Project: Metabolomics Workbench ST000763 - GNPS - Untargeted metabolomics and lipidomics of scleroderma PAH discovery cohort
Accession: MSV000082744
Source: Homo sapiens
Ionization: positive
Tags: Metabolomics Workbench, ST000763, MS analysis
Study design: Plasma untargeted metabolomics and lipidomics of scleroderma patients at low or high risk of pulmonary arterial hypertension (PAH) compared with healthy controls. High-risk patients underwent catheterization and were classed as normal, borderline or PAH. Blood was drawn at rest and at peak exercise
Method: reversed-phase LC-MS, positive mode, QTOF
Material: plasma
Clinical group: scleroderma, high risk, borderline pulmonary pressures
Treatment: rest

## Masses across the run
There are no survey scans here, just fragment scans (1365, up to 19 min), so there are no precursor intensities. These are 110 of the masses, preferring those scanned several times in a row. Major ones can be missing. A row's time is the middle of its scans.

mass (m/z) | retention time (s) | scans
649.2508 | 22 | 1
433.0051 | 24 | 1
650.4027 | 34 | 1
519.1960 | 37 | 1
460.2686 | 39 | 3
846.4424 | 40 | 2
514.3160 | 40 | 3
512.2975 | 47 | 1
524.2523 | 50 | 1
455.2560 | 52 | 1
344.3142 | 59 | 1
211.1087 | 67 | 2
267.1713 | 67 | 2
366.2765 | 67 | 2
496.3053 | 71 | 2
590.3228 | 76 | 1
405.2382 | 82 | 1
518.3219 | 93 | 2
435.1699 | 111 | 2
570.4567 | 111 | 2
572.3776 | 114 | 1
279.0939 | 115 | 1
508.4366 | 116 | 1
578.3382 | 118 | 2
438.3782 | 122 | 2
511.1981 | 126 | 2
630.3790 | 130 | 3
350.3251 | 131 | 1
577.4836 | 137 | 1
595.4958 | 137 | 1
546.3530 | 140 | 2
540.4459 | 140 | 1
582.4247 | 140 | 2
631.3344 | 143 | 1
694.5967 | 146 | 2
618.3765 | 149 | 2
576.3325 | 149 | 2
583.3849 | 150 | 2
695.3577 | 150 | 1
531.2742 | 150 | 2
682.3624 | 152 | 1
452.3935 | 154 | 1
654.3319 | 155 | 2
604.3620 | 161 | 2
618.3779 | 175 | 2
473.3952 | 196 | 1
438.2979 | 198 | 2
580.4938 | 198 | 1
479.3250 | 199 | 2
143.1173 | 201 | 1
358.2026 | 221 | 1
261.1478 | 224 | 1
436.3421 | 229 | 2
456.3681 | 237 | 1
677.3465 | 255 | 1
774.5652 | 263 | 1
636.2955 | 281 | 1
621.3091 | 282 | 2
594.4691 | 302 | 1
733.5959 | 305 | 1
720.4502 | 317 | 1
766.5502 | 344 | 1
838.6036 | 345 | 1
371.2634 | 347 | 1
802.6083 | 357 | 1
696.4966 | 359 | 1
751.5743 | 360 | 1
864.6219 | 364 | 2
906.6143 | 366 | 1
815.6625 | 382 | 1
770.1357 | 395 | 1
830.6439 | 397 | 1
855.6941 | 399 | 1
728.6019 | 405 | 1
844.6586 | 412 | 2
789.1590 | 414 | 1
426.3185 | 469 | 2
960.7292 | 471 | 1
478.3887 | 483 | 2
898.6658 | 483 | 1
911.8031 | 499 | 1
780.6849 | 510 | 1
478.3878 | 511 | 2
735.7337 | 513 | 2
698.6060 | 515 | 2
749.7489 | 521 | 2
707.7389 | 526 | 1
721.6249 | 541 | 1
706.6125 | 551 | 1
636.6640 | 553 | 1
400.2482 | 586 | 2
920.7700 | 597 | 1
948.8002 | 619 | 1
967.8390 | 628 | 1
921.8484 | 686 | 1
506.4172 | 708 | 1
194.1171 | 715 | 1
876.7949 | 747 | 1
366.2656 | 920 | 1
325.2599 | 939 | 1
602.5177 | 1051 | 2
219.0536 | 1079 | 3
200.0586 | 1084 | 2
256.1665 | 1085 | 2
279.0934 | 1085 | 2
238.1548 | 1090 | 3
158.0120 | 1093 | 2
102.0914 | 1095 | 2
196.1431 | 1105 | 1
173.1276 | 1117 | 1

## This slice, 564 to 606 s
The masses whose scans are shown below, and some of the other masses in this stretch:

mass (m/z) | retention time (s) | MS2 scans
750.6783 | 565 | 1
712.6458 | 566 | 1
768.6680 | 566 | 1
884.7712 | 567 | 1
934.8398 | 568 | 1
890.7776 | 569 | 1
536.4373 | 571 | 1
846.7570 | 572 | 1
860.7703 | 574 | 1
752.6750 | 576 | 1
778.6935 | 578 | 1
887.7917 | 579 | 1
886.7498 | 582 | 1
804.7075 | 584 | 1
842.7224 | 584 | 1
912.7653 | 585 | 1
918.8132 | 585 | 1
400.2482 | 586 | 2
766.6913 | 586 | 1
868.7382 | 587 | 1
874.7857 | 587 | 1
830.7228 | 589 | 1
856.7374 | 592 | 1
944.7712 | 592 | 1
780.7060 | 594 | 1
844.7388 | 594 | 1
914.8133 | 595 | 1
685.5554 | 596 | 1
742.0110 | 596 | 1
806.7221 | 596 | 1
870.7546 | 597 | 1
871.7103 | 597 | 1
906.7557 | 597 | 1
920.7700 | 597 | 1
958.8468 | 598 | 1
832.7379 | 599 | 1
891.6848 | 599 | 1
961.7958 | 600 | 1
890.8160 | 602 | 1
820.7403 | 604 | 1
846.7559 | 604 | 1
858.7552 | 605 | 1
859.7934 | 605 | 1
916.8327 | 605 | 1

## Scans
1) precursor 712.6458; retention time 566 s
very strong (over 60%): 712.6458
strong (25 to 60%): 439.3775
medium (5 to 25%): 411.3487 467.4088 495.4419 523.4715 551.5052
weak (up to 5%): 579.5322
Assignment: [M+NH4]+ of TG 40:0, C43H82O6 (rule-based lipid annotation).
Peaks:
- 712.6458 = precursor
- 579.5322 = C37H71O4+
- 551.5052 = C35H67O4+
- 523.4715 = C33H63O4+
- 495.4419 = C31H59O4+
- 467.4088 = C29H55O4+
- 439.3775 = C27H51O4+
- 411.3487 = C25H47O4+

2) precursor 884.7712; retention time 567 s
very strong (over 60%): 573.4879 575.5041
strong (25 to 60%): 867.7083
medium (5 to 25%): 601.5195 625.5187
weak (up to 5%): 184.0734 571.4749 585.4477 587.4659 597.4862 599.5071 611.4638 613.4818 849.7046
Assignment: Level 3: TG 53:5 | C56H98O6 | [M+NH4]+.
Peaks:
- 625.5187 = C41H69O4+
- 601.5195 = C39H69O4+
- 575.5041 = C37H67O4+
- 573.4879 = C37H65O4+

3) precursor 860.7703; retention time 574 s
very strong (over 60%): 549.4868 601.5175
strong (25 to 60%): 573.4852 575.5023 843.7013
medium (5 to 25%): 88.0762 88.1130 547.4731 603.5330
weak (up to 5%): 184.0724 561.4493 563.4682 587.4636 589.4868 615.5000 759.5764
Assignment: Composition C54H102NO6+; not identified further. (p = 0.99). Class: Glycerolipids.
Peaks:
- 603.5330 = C39H71O4+
- 601.5175 = C39H69O4+
- 575.5023 = C37H67O4+
- 573.4852 = C37H65O4+
- 561.4493 = C35H61O5+
- 549.4868 = C35H65O4+
- 547.4731 = C35H63O4+

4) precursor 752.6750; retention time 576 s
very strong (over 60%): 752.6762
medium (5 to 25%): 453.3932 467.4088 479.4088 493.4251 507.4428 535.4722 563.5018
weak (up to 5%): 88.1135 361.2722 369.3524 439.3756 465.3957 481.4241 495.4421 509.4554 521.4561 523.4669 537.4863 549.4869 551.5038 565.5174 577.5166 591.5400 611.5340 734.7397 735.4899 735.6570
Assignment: triacylglycerol; TG 43:1; C46H86O6; [M+NH4]+.
Peaks:
- 752.6762 = precursor
- 577.5166 = C37H69O4+
- 563.5018 = C36H67O4+
- 551.5038 = C35H67O4+
- 549.4869 = C35H65O4+
- 537.4863 = C34H65O4+
- 535.4722 = C34H63O4+
- 521.4561 = C33H61O4+
- 509.4554 = C32H61O4+
- 507.4428 = C32H59O4+
- 495.4421 = C31H59O4+
- 493.4251 = C31H57O4+
- 481.4241 = C30H57O4+
- 479.4088 = C30H55O4+
- 467.4088 = C29H55O4+
- 465.3957 = C29H53O4+
- 453.3932 = C28H53O4+
- 369.3524 = C27H45+
- 361.2722 = C23H37O3+

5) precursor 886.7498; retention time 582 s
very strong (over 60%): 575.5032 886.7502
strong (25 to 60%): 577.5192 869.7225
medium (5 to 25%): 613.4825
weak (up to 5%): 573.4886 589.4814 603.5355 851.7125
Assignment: Best ion formula, uncertain: C55H100NO7+.
Peaks:
- 886.7502 = precursor
- 869.7225 = C55H97O7+ (loss of NH3)
- 613.4825 = C39H65O5+
- 577.5192 = C37H69O4+
- 575.5032 = C37H67O4+

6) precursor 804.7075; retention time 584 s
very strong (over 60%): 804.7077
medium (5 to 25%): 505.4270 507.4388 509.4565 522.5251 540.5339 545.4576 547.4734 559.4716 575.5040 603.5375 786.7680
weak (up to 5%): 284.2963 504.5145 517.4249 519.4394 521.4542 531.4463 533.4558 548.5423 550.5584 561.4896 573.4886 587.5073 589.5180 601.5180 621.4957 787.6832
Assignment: Composition C50H94NO6+; not identified further. (p = 0.98). Class: Glycerolipids.
Peaks:
- 804.7077 = precursor
- 787.6832 = C50H91O6+ (loss of NH3)
- 603.5375 = C39H71O4+
- 601.5180 = C39H69O4+
- 589.5180 = C38H69O4+
- 575.5040 = C37H67O4+
- 573.4886 = C37H65O4+
- 561.4896 = C36H65O4+
- 559.4716 = C36H63O4+
- 550.5584 = C36H72NO2+
- 548.5423 = C36H70NO2+
- 547.4734 = C35H63O4+
- 545.4576 = C35H61O4+
- 540.5339 = C34H70NO3+
- 533.4558 = C34H61O4+
- 522.5251 = C34H68NO2+
- 521.4542 = C33H61O4+
- 519.4394 = C33H59O4+
- 517.4249 = C33H57O4+
- 509.4565 = C32H61O4+
- 507.4388 = C32H59O4+
- 505.4270 = C32H57O4+
- 504.5145 = C34H66NO+
- 284.2963 = C18H38NO+

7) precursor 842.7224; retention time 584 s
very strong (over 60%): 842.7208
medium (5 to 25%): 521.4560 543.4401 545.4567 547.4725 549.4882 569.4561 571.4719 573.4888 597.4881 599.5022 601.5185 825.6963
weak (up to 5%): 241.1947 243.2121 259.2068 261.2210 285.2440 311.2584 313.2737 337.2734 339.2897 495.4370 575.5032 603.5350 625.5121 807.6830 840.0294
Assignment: Level 3: TG 50:5 | C53H92O6 | [M+NH4]+.
Peaks:
- 842.7208 = precursor
- 825.6963 = C53H93O6+ (loss of NH3)
- 807.6830 = C53H91O5+ (loss of H2O + NH3)
- 603.5350 = C39H71O4+
- 601.5185 = C39H69O4+
- 599.5022 = C39H67O4+
- 597.4881 = C39H65O4+
- 575.5032 = C37H67O4+
- 573.4888 = C37H65O4+
- 571.4719 = C37H63O4+
- 569.4561 = C37H61O4+
- 549.4882 = C35H65O4+
- 547.4725 = C35H63O4+
- 545.4567 = C35H61O4+
- 543.4401 = C35H59O4+
- 521.4560 = C33H61O4+
- 339.2897 = C21H39O3+
- 337.2734 = C21H37O3+
- 313.2737 = C19H37O3+
- 311.2584 = C19H35O3+
- 285.2440 = C17H33O3+
- 261.2210 = C18H29O+
- 259.2068 = C18H27O+
- 243.2121 = C18H27+
- 241.1947 = C18H25+

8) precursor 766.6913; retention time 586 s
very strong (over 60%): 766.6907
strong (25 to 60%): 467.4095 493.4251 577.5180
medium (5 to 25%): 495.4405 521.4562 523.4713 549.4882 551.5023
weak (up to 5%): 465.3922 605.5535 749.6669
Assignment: Lipid: TG 44:1 (C47H88O6, [M+NH4]+).
Peaks:
- 766.6907 = precursor
- 605.5535 = C39H73O4+
- 577.5180 = C37H69O4+
- 551.5023 = C35H67O4+
- 549.4882 = C35H65O4+
- 523.4713 = C33H63O4+
- 521.4562 = C33H61O4+
- 495.4405 = C31H59O4+
- 493.4251 = C31H57O4+
- 467.4095 = C29H55O4+
- 465.3922 = C29H53O4+

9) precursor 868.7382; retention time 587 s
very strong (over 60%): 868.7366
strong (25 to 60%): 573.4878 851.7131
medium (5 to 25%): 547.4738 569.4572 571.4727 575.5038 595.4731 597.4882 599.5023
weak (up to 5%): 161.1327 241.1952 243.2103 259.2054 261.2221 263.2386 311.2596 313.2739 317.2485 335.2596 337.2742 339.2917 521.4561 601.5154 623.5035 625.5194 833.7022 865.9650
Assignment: Level 3: TG 52:6 | C55H94O6 | [M+NH4]+.
Peaks:
- 868.7366 = precursor
- 851.7131 = C55H95O6+ (loss of NH3)
- 833.7022 = C55H93O5+ (loss of H2O + NH3)
- 623.5035 = C41H67O4+
- 601.5154 = C39H69O4+
- 599.5023 = C39H67O4+
- 597.4882 = C39H65O4+
- 595.4731 = C39H63O4+
- 575.5038 = C37H67O4+
- 573.4878 = C37H65O4+
- 571.4727 = C37H63O4+
- 569.4572 = C37H61O4+
- 547.4738 = C35H63O4+
- 521.4561 = C33H61O4+
- 337.2742 = C21H37O3+
- 313.2739 = C19H37O3+
- 311.2596 = C19H35O3+
- 261.2221 = C18H29O+
- 259.2054 = C18H27O+

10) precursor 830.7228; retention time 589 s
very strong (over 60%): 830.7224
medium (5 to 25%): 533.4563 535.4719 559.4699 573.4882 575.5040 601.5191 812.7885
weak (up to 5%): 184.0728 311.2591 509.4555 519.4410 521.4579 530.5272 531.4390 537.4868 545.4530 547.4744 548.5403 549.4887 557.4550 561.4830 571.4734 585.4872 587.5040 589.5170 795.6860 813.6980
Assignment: triacylglycerol; TG 49:4; C52H92O6; [M+NH4]+.
Peaks:
- 830.7224 = precursor
- 813.6980 = C52H93O6+ (loss of NH3)
- 795.6860 = C52H91O5+ (loss of H2O + NH3)
- 601.5191 = C39H69O4+
- 589.5170 = C38H69O4+
- 587.5040 = C38H67O4+
- 585.4872 = C38H65O4+
- 575.5040 = C37H67O4+
- 573.4882 = C37H65O4+
- 571.4734 = C37H63O4+
- 559.4699 = C36H63O4+
- 557.4550 = C36H61O4+
- 549.4887 = C35H65O4+
- 548.5403 = C36H70NO2+
- 547.4744 = C35H63O4+
- 545.4530 = C35H61O4+
- 537.4868 = C34H65O4+
- 535.4719 = C34H63O4+
- 533.4563 = C34H61O4+
- 531.4390 = C34H59O4+
- 530.5272 = C36H68NO+
- 521.4579 = C33H61O4+
- 519.4410 = C33H59O4+
- 509.4555 = C32H61O4+
- 311.2591 = C19H35O3+

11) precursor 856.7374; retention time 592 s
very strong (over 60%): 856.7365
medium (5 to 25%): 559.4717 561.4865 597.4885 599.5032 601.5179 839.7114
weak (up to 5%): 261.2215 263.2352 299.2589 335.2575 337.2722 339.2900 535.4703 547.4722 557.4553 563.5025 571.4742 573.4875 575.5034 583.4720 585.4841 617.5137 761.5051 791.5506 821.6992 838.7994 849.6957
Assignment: Lipid: TG 51:5 (C54H94O6, [M+NH4]+).
Peaks:
- 856.7365 = precursor
- 839.7114 = C54H95O6+ (loss of NH3)
- 821.6992 = C54H93O5+ (loss of H2O + NH3)
- 617.5137 = C39H69O5+
- 601.5179 = C39H69O4+
- 599.5032 = C39H67O4+
- 597.4885 = C39H65O4+
- 585.4841 = C38H65O4+
- 583.4720 = C38H63O4+
- 575.5034 = C37H67O4+
- 573.4875 = C37H65O4+
- 571.4742 = C37H63O4+
- 563.5025 = C36H67O4+
- 561.4865 = C36H65O4+
- 559.4717 = C36H63O4+
- 557.4553 = C36H61O4+
- 535.4703 = C34H63O4+
- 339.2900 = C21H39O3+
- 337.2722 = C21H37O3+
- 261.2215 = C18H29O+

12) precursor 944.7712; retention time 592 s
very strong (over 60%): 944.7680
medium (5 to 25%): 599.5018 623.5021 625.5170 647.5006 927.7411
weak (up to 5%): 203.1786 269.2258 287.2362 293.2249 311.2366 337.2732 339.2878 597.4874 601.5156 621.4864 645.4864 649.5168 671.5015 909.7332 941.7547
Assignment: [M+NH4]+ of TG 58:10, C61H98O6 (rule-based lipid annotation). Only the total of carbons and double bonds is known.
Peaks:
- 944.7680 = precursor
- 927.7411 = C61H99O6+ (loss of NH3)
- 671.5015 = C45H67O4+
- 649.5168 = C43H69O4+
- 647.5006 = C43H67O4+
- 645.4864 = C43H65O4+
- 625.5170 = C41H69O4+
- 623.5021 = C41H67O4+
- 621.4864 = C41H65O4+
- 601.5156 = C39H69O4+
- 599.5018 = C39H67O4+
- 597.4874 = C39H65O4+
- 339.2878 = C21H39O3+
- 337.2732 = C21H37O3+
- 311.2366 = C22H31O+
- 269.2258 = C20H29+

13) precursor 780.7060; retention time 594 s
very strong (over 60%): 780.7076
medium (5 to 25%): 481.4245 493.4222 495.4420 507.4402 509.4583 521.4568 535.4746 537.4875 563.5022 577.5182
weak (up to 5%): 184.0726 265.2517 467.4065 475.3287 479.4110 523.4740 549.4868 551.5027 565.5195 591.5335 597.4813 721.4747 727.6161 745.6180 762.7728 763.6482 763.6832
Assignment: [M+NH4]+ of TG 45:1, C48H90O6 (rule-based lipid annotation).
Peaks:
- 780.7076 = precursor
- 763.6832 = C48H91O6+ (loss of NH3)
- 591.5335 = C38H71O4+
- 577.5182 = C37H69O4+
- 565.5195 = C36H69O4+
- 563.5022 = C36H67O4+
- 551.5027 = C35H67O4+
- 549.4868 = C35H65O4+
- 537.4875 = C34H65O4+
- 535.4746 = C34H63O4+
- 523.4740 = C33H63O4+
- 521.4568 = C33H61O4+
- 509.4583 = C32H61O4+
- 507.4402 = C32H59O4+
- 495.4420 = C31H59O4+
- 493.4222 = C31H57O4+
- 481.4245 = C30H57O4+
- 479.4110 = C30H55O4+

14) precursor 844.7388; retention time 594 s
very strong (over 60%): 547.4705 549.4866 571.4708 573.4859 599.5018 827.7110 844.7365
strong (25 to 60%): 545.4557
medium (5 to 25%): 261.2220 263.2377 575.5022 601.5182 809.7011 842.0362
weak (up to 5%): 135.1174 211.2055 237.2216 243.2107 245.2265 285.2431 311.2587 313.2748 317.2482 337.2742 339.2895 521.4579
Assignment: Level 3: TG 50:4 | C53H94O6 | [M+NH4]+.
Peaks:
- 844.7365 = precursor
- 827.7110 = C53H95O6+ (loss of NH3)
- 809.7011 = C53H93O5+ (loss of H2O + NH3)
- 601.5182 = C39H69O4+
- 599.5018 = C39H67O4+
- 575.5022 = C37H67O4+
- 573.4859 = C37H65O4+
- 571.4708 = C37H63O4+
- 549.4866 = C35H65O4+
- 547.4705 = C35H63O4+
- 545.4557 = C35H61O4+
- 317.2482 = C21H33O2+
- 311.2587 = C19H35O3+
- 263.2377 = C18H31O+
- 261.2220 = C18H29O+

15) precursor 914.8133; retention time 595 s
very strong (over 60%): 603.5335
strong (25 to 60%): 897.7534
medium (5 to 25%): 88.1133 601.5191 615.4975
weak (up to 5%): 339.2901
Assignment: Ion C58H108NO6+, likely [M+NH4]+ of C58H104O6; structure open. (p = 0.99). Class: Glycerolipids.
Peaks:
- 615.4975 = C39H67O5+
- 603.5335 = C39H71O4+
- 601.5191 = C39H69O4+

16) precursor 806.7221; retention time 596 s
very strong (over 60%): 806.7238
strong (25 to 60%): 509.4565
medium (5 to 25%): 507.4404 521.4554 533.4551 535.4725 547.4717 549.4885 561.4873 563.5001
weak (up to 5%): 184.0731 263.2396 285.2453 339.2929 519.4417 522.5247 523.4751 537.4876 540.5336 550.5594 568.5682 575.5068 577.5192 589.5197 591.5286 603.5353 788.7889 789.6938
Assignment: Lipid: TG 47:2 (C50H92O6, [M+NH4]+).
Peaks:
- 806.7238 = precursor
- 789.6938 = C50H93O6+ (loss of NH3)
- 603.5353 = C39H71O4+
- 589.5197 = C38H69O4+
- 577.5192 = C37H69O4+
- 575.5068 = C37H67O4+
- 563.5001 = C36H67O4+
- 561.4873 = C36H65O4+
- 549.4885 = C35H65O4+
- 547.4717 = C35H63O4+
- 537.4876 = C34H65O4+
- 535.4725 = C34H63O4+
- 533.4551 = C34H61O4+
- 523.4751 = C33H63O4+
- 522.5247 = C34H68NO2+
- 521.4554 = C33H61O4+
- 519.4417 = C33H59O4+
- 509.4565 = C32H61O4+
- 507.4404 = C32H59O4+

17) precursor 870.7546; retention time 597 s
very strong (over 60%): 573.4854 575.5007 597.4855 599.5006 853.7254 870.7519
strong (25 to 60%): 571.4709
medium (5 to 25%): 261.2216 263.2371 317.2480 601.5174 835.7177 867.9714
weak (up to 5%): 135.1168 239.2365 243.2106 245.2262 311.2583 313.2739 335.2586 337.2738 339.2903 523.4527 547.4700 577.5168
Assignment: [M+NH4]+ of TG 52:5, C55H96O6 (rule-based lipid annotation).
Peaks:
- 870.7519 = precursor
- 853.7254 = C55H97O6+ (loss of NH3)
- 835.7177 = C55H95O5+ (loss of H2O + NH3)
- 601.5174 = C39H69O4+
- 599.5006 = C39H67O4+
- 597.4855 = C39H65O4+
- 575.5007 = C37H67O4+
- 573.4854 = C37H65O4+
- 571.4709 = C37H63O4+
- 337.2738 = C21H37O3+
- 317.2480 = C21H33O2+
- 313.2739 = C19H37O3+
- 263.2371 = C18H31O+
- 261.2216 = C18H29O+

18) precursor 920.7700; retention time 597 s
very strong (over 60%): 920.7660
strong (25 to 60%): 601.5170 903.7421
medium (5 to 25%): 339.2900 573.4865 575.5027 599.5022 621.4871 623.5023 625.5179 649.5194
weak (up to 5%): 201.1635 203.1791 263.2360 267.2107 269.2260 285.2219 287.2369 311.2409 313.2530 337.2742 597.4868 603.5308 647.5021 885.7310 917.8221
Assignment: Level 3: TG 56:8 | C59H98O6 | [M+NH4]+.
Peaks:
- 920.7660 = precursor
- 903.7421 = C59H99O6+ (loss of NH3)
- 885.7310 = C59H97O5+ (loss of H2O + NH3)
- 649.5194 = C43H69O4+
- 647.5021 = C43H67O4+
- 625.5179 = C41H69O4+
- 623.5023 = C41H67O4+
- 621.4871 = C41H65O4+
- 601.5170 = C39H69O4+
- 599.5022 = C39H67O4+
- 575.5027 = C37H67O4+
- 573.4865 = C37H65O4+
- 339.2900 = C21H39O3+
- 337.2742 = C21H37O3+
- 287.2369 = C20H31O+
- 285.2219 = C20H29O+
- 267.2107 = C20H27+
- 201.1635 = C15H21+

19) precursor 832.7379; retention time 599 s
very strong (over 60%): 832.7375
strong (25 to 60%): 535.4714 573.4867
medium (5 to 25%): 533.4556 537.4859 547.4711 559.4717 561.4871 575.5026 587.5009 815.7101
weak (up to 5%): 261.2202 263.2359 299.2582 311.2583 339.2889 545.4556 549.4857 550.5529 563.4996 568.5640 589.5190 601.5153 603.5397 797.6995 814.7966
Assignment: triacylglycerol; TG 49:3; C52H94O6; [M+NH4]+.
Peaks:
- 832.7375 = precursor
- 815.7101 = C52H95O6+ (loss of NH3)
- 797.6995 = C52H93O5+ (loss of H2O + NH3)
- 601.5153 = C39H69O4+
- 589.5190 = C38H69O4+
- 587.5009 = C38H67O4+
- 575.5026 = C37H67O4+
- 573.4867 = C37H65O4+
- 563.4996 = C36H67O4+
- 561.4871 = C36H65O4+
- 559.4717 = C36H63O4+
- 550.5529 = C36H72NO2+
- 549.4857 = C35H65O4+
- 547.4711 = C35H63O4+
- 545.4556 = C35H61O4+
- 537.4859 = C34H65O4+
- 535.4714 = C34H63O4+
- 533.4556 = C34H61O4+

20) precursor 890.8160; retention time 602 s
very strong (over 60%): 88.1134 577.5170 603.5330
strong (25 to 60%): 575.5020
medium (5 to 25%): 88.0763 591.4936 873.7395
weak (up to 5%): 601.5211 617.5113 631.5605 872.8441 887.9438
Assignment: Composition C56H108NO6+; not identified further. (p = 1.00). Class: Glycerolipids.
Peaks:
- 603.5330 = C39H71O4+
- 577.5170 = C37H69O4+
- 575.5020 = C37H67O4+

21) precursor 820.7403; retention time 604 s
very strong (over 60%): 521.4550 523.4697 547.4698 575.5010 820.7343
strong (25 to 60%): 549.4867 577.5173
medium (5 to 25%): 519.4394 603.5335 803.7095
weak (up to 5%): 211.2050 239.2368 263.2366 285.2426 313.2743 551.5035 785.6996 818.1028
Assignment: Level 3: TG 48:2 | C51H94O6 | [M+NH4]+.
Peaks:
- 820.7343 = precursor
- 803.7095 = C51H95O6+ (loss of NH3)
- 603.5335 = C39H71O4+
- 577.5173 = C37H69O4+
- 575.5010 = C37H67O4+
- 549.4867 = C35H65O4+
- 547.4698 = C35H63O4+
- 523.4697 = C33H63O4+
- 521.4550 = C33H61O4+
- 519.4394 = C33H59O4+
- 263.2366 = C18H31O+

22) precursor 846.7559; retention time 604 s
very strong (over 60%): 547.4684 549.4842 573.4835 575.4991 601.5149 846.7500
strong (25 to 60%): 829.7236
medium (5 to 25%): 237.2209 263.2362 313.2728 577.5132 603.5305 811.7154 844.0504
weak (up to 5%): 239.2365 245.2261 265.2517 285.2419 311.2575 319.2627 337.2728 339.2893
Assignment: [M+NH4]+ of TG 50:3, C53H96O6 (rule-based lipid annotation).
Peaks:
- 846.7500 = precursor
- 829.7236 = C53H97O6+ (loss of NH3)
- 811.7154 = C53H95O5+ (loss of H2O + NH3)
- 603.5305 = C39H71O4+
- 601.5149 = C39H69O4+
- 549.4842 = C35H65O4+
- 547.4684 = C35H63O4+
- 313.2728 = C19H37O3+
- 311.2575 = C19H35O3+
- 263.2362 = C18H31O+
- 237.2209 = C16H29O+

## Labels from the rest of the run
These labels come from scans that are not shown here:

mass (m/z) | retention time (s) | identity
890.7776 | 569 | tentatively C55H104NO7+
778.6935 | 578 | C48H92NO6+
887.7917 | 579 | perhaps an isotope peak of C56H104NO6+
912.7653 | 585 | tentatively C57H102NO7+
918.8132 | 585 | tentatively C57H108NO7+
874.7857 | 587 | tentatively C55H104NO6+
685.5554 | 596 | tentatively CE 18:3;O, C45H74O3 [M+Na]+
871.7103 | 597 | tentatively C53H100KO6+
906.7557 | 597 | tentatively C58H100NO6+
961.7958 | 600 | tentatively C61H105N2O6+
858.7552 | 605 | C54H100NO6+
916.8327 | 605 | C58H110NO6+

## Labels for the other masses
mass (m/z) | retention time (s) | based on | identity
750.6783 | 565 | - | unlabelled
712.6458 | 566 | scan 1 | TG 40:0, C43H82O6 [M+NH4]+
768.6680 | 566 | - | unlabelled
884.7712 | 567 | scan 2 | TG 53:5, C56H98O6 [M+NH4]+
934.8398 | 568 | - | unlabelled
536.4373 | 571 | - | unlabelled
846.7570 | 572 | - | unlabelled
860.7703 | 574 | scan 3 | C54H102NO6+
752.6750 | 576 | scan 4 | TG 43:1, C46H86O6 [M+NH4]+
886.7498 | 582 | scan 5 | tentatively C55H100NO7+
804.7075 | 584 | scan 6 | C50H94NO6+
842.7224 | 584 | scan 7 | TG 50:5, C53H92O6 [M+NH4]+
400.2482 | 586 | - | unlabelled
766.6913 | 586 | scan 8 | TG 44:1, C47H88O6 [M+NH4]+
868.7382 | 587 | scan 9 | TG 52:6, C55H94O6 [M+NH4]+
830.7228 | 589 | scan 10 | TG 49:4, C52H92O6 [M+NH4]+
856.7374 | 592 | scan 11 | TG 51:5, C54H94O6 [M+NH4]+
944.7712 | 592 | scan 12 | TG 58:10, C61H98O6 [M+NH4]+
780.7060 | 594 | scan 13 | TG 45:1, C48H90O6 [M+NH4]+
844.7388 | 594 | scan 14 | TG 50:4, C53H94O6 [M+NH4]+
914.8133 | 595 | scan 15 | probably C58H104O6 [M+NH4]+
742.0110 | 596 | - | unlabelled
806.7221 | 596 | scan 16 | TG 47:2, C50H92O6 [M+NH4]+
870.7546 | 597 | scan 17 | TG 52:5, C55H96O6 [M+NH4]+
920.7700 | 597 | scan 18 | TG 56:8, C59H98O6 [M+NH4]+
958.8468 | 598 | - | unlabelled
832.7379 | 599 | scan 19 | TG 49:3, C52H94O6 [M+NH4]+
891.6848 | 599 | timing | probably [M+K]+ of the molecule that gives 870.7546 (TG 52:5)
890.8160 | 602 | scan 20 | C56H108NO6+
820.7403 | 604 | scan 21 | TG 48:2, C51H94O6 [M+NH4]+
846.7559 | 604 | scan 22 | TG 50:3, C53H96O6 [M+NH4]+
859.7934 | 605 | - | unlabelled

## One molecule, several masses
- At 597 s, 2 masses probably come from one molecule, TG 52:5 (C55H96O6): 870.7546 [M+NH4]+ and 891.6848 [M+K]+.